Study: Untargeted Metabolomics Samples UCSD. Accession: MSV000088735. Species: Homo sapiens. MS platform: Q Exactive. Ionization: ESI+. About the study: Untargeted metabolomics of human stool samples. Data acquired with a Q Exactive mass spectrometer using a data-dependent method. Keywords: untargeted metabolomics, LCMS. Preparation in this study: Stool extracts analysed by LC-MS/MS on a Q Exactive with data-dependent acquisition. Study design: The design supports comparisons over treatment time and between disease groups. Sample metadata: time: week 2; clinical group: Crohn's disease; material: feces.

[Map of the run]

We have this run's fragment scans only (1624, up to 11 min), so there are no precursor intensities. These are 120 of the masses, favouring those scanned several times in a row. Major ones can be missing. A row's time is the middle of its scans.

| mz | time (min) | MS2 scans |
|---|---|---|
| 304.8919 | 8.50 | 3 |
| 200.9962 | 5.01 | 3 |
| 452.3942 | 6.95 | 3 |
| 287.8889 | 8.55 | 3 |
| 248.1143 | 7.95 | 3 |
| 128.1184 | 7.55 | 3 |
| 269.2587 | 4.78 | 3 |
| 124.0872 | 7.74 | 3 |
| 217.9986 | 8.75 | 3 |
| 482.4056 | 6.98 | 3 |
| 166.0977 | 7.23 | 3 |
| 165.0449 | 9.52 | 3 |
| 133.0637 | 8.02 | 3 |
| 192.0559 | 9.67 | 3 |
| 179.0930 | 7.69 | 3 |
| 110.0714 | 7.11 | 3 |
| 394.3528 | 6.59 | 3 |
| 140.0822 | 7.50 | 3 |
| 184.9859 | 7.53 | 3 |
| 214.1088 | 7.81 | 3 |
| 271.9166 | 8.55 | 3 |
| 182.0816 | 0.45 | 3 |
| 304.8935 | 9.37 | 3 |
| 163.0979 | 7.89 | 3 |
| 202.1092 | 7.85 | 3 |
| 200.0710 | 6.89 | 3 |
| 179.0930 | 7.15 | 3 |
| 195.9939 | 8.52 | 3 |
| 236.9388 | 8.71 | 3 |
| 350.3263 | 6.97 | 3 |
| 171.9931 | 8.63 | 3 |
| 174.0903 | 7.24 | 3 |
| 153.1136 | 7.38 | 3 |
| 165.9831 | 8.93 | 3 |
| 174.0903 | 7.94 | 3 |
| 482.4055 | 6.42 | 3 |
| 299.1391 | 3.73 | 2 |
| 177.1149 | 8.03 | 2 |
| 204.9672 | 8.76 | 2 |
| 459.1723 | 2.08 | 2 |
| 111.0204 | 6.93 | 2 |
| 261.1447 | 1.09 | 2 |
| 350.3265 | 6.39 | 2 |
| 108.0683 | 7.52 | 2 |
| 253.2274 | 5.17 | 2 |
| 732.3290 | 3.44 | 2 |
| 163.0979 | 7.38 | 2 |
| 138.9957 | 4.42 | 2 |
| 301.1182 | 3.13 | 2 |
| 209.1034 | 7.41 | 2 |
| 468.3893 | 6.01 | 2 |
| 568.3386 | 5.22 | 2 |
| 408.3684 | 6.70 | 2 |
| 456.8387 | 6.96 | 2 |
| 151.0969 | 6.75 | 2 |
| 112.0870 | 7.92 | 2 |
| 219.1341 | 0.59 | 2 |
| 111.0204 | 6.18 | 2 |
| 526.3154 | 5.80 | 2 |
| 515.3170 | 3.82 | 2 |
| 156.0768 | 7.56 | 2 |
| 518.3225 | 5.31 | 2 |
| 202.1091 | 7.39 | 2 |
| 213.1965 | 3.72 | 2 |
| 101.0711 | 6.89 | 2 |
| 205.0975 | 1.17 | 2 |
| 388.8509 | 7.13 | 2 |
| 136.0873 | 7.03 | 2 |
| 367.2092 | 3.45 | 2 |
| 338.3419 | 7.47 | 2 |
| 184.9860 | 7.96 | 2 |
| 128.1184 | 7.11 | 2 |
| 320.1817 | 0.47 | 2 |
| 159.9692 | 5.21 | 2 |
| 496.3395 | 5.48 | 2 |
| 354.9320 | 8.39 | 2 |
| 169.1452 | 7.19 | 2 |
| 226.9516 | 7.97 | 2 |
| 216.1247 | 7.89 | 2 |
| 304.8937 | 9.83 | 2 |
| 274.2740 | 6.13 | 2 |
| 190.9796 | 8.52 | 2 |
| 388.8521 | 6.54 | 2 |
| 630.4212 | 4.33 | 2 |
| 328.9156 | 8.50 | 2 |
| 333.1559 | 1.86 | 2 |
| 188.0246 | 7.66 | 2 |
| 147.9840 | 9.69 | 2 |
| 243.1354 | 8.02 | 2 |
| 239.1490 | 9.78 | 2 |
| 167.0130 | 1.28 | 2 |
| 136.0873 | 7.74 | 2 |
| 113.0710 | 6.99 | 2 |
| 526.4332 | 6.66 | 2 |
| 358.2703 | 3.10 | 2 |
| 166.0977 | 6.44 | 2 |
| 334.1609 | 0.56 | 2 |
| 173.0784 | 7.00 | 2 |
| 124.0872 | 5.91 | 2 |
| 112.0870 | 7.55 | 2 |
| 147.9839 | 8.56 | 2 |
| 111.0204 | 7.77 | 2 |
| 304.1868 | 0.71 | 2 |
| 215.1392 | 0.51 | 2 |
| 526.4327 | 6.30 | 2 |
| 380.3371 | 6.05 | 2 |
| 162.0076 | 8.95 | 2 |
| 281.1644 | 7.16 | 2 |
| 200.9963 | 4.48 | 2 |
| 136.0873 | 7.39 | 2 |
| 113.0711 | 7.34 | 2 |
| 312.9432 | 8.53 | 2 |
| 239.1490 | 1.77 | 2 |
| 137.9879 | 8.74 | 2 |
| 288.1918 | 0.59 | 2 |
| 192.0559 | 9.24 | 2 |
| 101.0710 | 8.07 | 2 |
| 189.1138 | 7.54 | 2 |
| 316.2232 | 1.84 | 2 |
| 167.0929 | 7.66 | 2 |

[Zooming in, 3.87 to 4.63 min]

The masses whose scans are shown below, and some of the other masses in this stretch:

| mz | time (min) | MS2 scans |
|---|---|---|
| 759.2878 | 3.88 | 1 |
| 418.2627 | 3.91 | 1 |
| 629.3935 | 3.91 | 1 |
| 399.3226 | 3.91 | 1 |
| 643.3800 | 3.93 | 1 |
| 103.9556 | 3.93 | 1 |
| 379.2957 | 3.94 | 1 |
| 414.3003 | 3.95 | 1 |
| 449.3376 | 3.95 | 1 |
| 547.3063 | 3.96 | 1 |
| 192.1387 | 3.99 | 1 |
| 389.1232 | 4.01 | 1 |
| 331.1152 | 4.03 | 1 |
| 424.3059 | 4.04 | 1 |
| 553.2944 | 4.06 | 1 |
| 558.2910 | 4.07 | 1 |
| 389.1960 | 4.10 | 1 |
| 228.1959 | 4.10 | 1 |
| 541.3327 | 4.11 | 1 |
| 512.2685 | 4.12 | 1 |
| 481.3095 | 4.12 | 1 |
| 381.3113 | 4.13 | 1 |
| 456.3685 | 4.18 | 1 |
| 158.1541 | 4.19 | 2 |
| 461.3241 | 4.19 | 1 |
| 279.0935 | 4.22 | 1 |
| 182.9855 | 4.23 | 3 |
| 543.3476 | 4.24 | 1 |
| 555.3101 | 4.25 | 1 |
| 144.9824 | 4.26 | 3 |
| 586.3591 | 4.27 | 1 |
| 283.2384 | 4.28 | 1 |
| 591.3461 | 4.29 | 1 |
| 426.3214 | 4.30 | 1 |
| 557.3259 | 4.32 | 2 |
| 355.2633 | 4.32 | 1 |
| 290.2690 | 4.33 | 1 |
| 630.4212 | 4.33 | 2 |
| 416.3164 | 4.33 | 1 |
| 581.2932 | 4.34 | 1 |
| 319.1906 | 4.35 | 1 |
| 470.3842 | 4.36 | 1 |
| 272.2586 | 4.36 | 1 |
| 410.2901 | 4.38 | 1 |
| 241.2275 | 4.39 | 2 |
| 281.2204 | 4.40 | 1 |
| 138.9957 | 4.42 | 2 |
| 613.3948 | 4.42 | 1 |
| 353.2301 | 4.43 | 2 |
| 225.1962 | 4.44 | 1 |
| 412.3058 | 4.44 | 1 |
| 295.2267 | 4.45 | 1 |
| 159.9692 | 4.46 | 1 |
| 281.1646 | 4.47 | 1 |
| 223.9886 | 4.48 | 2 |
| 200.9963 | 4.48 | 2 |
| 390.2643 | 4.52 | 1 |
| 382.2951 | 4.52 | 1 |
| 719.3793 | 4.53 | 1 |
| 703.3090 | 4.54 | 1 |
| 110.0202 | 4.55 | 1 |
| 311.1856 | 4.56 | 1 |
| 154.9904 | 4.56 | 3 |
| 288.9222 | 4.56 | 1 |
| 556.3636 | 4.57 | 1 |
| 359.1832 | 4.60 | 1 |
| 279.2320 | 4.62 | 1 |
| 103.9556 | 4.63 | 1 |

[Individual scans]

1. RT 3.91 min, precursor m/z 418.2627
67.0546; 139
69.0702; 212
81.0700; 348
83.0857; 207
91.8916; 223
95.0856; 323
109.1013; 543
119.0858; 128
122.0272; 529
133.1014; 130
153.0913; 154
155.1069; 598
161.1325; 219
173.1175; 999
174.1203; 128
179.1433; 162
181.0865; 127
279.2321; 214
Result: C21H40NO5S+; most likely C21H39NO5S as [M+H]+. No structure assigned. Likely class: Fatty Acyls.

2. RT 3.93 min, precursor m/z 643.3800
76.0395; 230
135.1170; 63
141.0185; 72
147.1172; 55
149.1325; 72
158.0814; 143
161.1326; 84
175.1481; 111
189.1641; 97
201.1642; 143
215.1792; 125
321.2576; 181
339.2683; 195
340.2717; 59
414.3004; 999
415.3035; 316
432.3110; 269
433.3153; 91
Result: C32H55N2O11+; most likely C32H51NO11 as [M+NH4]+. No structure assigned.

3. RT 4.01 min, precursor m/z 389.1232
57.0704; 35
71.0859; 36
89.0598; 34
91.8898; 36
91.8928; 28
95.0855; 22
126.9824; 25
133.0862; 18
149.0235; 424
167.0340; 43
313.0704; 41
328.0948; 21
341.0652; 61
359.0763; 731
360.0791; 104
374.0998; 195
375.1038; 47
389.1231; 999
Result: Fragments: 359.0763 C18H15O8+, 341.0652 C18H13O7+, 149.0235 C8H5O3+. C20H21O8+; most likely C20H20O8 as [M+H]+. No structure assigned.

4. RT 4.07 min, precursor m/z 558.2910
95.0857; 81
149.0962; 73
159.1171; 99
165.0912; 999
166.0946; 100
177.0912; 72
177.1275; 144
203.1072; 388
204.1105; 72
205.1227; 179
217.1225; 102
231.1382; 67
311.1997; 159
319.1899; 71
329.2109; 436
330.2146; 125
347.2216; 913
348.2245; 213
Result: Assigned ions: 347.2216 C21H31O4+, 329.2109 C21H29O3+, 205.1227 C13H17O2+, 203.1072 C13H15O2+, 177.1275 C12H17O+, 165.0912 C10H13O2+. C27H44NO11+; most likely C27H40O11 as [M+NH4]+. No structure assigned.

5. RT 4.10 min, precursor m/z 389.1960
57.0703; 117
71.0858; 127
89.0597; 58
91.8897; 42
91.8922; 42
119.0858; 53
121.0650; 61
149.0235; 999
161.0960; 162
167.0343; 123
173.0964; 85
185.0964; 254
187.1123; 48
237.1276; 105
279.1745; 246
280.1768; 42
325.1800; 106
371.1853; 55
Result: Ion formula C22H29O6+; adduct and structure open.

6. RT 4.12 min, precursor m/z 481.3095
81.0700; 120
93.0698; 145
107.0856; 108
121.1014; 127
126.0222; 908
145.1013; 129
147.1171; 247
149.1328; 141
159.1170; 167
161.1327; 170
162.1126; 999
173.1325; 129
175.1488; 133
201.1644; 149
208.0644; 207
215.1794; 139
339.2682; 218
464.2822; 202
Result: Formula only (level 4): ion C26H45N2O4S+; adduct uncertain.

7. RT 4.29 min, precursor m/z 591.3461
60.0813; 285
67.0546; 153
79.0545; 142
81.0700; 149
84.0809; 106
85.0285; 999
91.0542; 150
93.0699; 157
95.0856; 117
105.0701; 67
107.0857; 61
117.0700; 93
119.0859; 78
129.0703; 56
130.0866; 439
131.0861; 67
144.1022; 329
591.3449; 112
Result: Candidate ion formulas, none certain: C32H51N2O6S+ 0.52. Under C32H51N2O6S+: assigned product ions: 130.0866 C6H12NO2+, 85.0285 C4H5O2+.

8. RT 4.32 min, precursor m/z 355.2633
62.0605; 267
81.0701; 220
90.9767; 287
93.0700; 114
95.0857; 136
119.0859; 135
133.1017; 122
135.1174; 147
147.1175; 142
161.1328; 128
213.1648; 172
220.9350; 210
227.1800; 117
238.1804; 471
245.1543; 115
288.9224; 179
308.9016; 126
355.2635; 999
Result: Ion formula C24H35O2+; adduct and structure open.

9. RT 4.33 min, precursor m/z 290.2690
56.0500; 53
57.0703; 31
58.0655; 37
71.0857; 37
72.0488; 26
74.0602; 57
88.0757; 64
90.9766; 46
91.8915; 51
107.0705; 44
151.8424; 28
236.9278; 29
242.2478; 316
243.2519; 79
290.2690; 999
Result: C16H36NO3+; most likely C16H35NO3 as [M+H]+. No structure assigned.
Candidates for C16H32O3 [M+NH4]+, with the chance of each:
  0.09 16-hydroxypalmitic acid, O=C(O)CCCCCCCCCCCCCCCO
  0.03 hydroxyhexadecanoate, CCCCCCCCCCCCCCC(O)C(=O)O
  0.88 other

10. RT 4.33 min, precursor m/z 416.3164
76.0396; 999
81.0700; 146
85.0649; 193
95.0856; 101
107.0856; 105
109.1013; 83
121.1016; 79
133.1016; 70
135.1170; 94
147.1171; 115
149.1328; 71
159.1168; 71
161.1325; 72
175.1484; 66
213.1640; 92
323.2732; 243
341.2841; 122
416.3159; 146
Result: Ion formula C26H42NO3+; adduct and structure open. Likely class: Steroids and steroid derivatives.

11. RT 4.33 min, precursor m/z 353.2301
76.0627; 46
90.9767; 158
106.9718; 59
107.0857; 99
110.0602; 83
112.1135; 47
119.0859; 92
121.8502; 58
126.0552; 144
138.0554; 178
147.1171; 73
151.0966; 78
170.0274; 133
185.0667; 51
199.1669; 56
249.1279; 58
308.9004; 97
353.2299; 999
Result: Ion formula probably C18H34NaO5+. This scan alone may not settle the call.

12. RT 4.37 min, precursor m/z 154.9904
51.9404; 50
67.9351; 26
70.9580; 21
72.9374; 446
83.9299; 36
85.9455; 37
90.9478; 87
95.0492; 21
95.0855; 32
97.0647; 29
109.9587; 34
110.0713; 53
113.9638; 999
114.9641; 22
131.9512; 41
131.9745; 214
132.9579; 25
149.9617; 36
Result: Reads as inorganic or metal-containing ion.

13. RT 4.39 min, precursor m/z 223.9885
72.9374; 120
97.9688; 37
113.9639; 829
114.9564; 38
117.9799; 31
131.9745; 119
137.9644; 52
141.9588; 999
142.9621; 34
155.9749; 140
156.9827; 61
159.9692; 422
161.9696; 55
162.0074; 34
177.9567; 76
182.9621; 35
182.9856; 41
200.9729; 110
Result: Reads as inorganic or metal-containing ion.

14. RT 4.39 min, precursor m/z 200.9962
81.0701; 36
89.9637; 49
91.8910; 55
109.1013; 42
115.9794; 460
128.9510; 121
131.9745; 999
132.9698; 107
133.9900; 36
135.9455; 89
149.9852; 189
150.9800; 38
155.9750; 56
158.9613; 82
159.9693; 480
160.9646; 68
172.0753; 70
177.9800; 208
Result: Reads as inorganic or metal-containing ion.

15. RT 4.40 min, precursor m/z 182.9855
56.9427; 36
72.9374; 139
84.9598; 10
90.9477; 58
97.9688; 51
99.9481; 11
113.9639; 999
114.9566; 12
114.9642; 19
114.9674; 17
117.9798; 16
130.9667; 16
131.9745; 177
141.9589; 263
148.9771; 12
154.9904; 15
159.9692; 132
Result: Reads as inorganic or metal-containing ion.

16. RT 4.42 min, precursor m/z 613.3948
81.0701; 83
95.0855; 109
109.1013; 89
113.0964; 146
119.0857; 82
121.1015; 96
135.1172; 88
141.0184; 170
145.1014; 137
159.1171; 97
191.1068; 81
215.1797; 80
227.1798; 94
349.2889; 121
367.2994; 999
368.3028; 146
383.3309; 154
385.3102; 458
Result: Ion formula C33H57O10+; adduct and structure open. This scan alone may not settle the call. Much of the strong signal is not assigned to this ion.

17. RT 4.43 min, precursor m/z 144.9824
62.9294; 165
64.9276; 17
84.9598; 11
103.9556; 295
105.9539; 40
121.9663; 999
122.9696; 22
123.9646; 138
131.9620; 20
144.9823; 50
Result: Reads as inorganic or metal-containing ion.

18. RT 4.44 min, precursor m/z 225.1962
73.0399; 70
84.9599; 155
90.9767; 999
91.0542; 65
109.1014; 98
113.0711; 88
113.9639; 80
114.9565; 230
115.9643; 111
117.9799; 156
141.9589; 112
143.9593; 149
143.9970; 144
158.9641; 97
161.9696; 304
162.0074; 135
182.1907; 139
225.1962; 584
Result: Losses from the precursor: HNCO to 182.1907. Ion formula probably C13H25N2O+. The call may need more than this one scan. Much of the strong signal is not assigned to this ion.

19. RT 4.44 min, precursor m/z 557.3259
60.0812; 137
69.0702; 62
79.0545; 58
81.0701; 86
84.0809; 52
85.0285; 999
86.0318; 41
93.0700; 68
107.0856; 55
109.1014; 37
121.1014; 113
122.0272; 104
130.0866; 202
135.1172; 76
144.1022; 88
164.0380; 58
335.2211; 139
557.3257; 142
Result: By mass alone: 144.1022 C7H14NO2+, 130.0866 C6H12NO2+, 121.1014 C9H13+, 85.0285 C4H5O2+, 60.0812 C3H10N+. Often a marker: 85.0285 (the acylcarnitine marker); isomers are possible. Candidate ion formulas, none certain: C28H49N2O7S+ 0.22.

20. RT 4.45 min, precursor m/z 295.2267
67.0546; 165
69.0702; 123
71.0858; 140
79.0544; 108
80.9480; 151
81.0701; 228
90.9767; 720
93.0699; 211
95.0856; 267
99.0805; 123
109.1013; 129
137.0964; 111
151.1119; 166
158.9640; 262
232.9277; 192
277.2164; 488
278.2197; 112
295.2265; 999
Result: Losses from the precursor: H2O to 277.2164. C18H31O3+; most likely C18H30O3 as [M+H]+. No structure assigned.

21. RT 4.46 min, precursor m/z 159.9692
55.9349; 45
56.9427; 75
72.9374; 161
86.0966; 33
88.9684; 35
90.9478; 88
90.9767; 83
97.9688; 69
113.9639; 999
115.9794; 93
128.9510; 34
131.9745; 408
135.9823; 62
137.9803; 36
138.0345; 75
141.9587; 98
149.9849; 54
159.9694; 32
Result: Reads as inorganic or metal-containing ion.

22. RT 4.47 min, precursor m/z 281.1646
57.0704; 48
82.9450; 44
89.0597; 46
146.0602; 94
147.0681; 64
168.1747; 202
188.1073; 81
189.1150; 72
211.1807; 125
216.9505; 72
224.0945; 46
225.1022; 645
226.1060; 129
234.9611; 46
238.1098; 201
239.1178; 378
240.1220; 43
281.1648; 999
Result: Losses from the precursor: C3H6 to 239.1178, C4H8 to 225.1022. Assigned product ions: 239.1178 C15H15N2O+, 225.1022 C14H13N2O+, 146.0602 C9H8NO+. Ion formula probably C18H21N2O+.

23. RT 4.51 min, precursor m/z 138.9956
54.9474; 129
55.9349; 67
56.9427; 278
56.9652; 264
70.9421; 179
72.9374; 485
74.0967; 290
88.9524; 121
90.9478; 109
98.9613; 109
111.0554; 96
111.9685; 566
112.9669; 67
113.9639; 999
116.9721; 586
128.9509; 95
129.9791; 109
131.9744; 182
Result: Reads as inorganic or metal-containing ion.

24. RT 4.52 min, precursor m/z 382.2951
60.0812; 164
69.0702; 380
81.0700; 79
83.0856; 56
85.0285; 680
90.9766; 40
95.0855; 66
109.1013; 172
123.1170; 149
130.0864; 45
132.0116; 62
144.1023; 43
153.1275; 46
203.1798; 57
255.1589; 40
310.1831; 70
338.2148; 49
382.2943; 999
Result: Ion formula C22H40NO4+; adduct and structure open.

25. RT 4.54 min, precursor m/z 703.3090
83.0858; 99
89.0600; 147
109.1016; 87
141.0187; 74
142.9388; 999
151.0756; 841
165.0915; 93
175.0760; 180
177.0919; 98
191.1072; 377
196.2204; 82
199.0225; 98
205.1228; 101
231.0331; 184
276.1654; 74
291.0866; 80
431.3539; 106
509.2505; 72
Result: By mass alone: 165.0915 C10H13O2+, 151.0756 C9H11O2+, 109.1016 C8H13+, 89.0600 C4H9O2+, 83.0858 C6H11+.

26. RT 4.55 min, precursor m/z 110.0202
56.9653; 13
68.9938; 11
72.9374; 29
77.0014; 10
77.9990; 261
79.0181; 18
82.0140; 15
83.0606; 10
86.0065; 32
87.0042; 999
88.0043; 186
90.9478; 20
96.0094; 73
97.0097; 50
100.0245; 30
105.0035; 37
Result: Reads as inorganic or metal-containing ion. This scan alone may not settle the call.

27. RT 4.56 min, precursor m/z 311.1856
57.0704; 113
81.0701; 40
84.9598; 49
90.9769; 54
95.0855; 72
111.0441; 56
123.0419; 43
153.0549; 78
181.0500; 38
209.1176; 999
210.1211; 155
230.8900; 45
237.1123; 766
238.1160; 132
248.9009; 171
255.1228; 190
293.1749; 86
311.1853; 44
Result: Losses from the precursor: C4H8 to 255.1228. C17H27O5+; most likely C17H26O5 as [M+H]+. No structure assigned.

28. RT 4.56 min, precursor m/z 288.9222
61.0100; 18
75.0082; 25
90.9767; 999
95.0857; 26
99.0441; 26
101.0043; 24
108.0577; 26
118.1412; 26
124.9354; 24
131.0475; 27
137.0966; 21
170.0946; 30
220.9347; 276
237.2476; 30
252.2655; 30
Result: Reads as inorganic or metal-containing ion. This scan alone may not settle the call.

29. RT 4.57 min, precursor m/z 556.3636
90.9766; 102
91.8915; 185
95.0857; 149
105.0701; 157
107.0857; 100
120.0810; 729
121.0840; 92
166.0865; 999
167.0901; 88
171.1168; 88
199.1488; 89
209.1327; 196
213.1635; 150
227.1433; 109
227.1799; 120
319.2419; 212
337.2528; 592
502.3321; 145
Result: Fragment formulas: 166.0865 C9H12NO2+, 120.0810 C8H10N+. Formula C33H49NO6, ion [M+H]+. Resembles Phe-CA (C(CC(=O)NC(Cc1ccccc1)C(=O)O)C(C)C1CCC2C3C(O)CC4CC(O)CCC4(C)C3CC(O)C12C) but not peak for peak; possibly an isomer. The isomer Phe-gMCA (CC(CCC(=O)NC(Cc1ccccc1)C(=O)O)C1CCC2C3C(O)C(O)C4CC(O)CCC4(C)C3CCC12C) fits about as well.

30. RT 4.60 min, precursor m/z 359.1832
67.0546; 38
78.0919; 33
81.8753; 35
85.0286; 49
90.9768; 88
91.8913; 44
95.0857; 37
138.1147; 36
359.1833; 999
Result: Ion formula probably C19H28NaO5+. This scan alone may not settle the call.

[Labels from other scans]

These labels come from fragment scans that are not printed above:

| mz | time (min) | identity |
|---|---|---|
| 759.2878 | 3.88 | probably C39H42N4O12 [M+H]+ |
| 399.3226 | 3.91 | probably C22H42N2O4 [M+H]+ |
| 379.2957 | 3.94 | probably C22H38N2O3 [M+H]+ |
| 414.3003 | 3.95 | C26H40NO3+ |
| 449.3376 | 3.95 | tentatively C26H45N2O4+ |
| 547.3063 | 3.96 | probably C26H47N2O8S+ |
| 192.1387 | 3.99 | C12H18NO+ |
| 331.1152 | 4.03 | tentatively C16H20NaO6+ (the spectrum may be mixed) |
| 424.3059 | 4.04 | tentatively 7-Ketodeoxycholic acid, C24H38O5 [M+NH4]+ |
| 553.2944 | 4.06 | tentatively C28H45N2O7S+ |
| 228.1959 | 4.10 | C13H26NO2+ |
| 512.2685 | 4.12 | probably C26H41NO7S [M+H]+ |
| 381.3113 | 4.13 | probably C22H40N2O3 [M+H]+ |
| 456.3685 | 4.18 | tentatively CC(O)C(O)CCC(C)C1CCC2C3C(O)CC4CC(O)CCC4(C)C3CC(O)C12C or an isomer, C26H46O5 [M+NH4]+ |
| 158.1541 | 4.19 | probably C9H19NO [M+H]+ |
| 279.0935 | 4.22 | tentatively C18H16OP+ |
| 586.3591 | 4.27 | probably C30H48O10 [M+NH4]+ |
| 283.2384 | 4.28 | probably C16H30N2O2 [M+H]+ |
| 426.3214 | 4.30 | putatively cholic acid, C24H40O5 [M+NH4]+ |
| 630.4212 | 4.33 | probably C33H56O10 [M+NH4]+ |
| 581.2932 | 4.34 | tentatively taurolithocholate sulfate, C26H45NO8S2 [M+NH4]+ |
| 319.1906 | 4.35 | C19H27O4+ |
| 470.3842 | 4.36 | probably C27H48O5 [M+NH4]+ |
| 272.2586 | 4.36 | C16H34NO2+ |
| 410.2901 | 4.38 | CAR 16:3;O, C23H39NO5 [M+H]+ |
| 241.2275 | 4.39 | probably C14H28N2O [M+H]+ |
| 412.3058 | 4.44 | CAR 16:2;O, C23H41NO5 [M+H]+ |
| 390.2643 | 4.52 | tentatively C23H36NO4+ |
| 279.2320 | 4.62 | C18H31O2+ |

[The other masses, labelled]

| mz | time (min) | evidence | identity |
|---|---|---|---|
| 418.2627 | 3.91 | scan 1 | probably C21H39NO5S [M+H]+ |
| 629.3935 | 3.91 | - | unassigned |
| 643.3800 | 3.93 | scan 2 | probably C32H51NO11 [M+NH4]+ |
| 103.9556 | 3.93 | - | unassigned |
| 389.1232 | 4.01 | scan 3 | probably C20H20O8 [M+H]+ |
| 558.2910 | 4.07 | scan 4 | probably C27H40O11 [M+NH4]+ |
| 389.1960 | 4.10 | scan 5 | C22H29O6+ |
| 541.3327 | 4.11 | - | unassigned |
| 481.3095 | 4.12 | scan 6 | C26H45N2O4S+ |
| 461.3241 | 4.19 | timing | probably [M+Na]+ of the molecule that gives 456.3685 (C26H46O5) |
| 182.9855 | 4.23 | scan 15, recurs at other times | probably an inorganic or metal-containing ion (perhaps background, or a peak's tail) |
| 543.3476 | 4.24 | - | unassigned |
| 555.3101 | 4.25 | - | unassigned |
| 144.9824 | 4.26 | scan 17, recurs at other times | probably an inorganic or metal-containing ion (perhaps background, or a peak's tail) |
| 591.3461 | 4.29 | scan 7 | unassigned |
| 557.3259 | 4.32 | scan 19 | unassigned |
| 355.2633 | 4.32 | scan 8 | C24H35O2+ |
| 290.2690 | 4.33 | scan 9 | probably C16H35NO3 [M+H]+ |
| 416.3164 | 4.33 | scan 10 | C26H42NO3+ |
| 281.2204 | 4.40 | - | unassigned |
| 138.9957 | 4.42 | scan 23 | probably an inorganic or metal-containing ion |
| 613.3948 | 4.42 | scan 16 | probably C33H57O10+ (the spectrum may be mixed) |
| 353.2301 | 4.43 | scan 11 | tentatively C18H34NaO5+ |
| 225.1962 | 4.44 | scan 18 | tentatively C13H25N2O+ (the spectrum may be mixed) |
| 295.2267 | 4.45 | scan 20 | probably C18H30O3 [M+H]+ |
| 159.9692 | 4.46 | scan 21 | probably an inorganic or metal-containing ion |
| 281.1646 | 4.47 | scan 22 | tentatively C18H21N2O+ |
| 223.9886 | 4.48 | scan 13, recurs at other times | probably an inorganic or metal-containing ion (perhaps background, or a peak's tail) |
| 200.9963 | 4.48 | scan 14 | probably an inorganic or metal-containing ion |
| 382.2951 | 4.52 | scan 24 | C22H40NO4+ |
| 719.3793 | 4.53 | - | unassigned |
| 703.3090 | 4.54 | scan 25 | unassigned |
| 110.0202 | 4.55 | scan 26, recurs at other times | probably an inorganic or metal-containing ion (perhaps background, or a peak's tail) |
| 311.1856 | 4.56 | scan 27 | probably C17H26O5 [M+H]+ |
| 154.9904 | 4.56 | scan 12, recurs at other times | probably an inorganic or metal-containing ion (perhaps background, or a peak's tail) |
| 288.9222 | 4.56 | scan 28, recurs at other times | probably an inorganic or metal-containing ion (perhaps background, or a peak's tail) |
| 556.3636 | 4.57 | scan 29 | tentatively Phe-CA or an isomer, C33H49NO6 [M+H]+ |
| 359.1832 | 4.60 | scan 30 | tentatively C19H28NaO5+ |
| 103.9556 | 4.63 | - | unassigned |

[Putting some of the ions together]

- At 4.18 min, 2 masses probably come from one molecule, tentatively CC(O)C(O)CCC(C)C1CCC2C3C(O)CC4CC(O)CCC4(C)C3CC(O)C12C or an isomer (C26H46O5): 456.3685 [M+NH4]+ and 461.3241 [M+Na]+.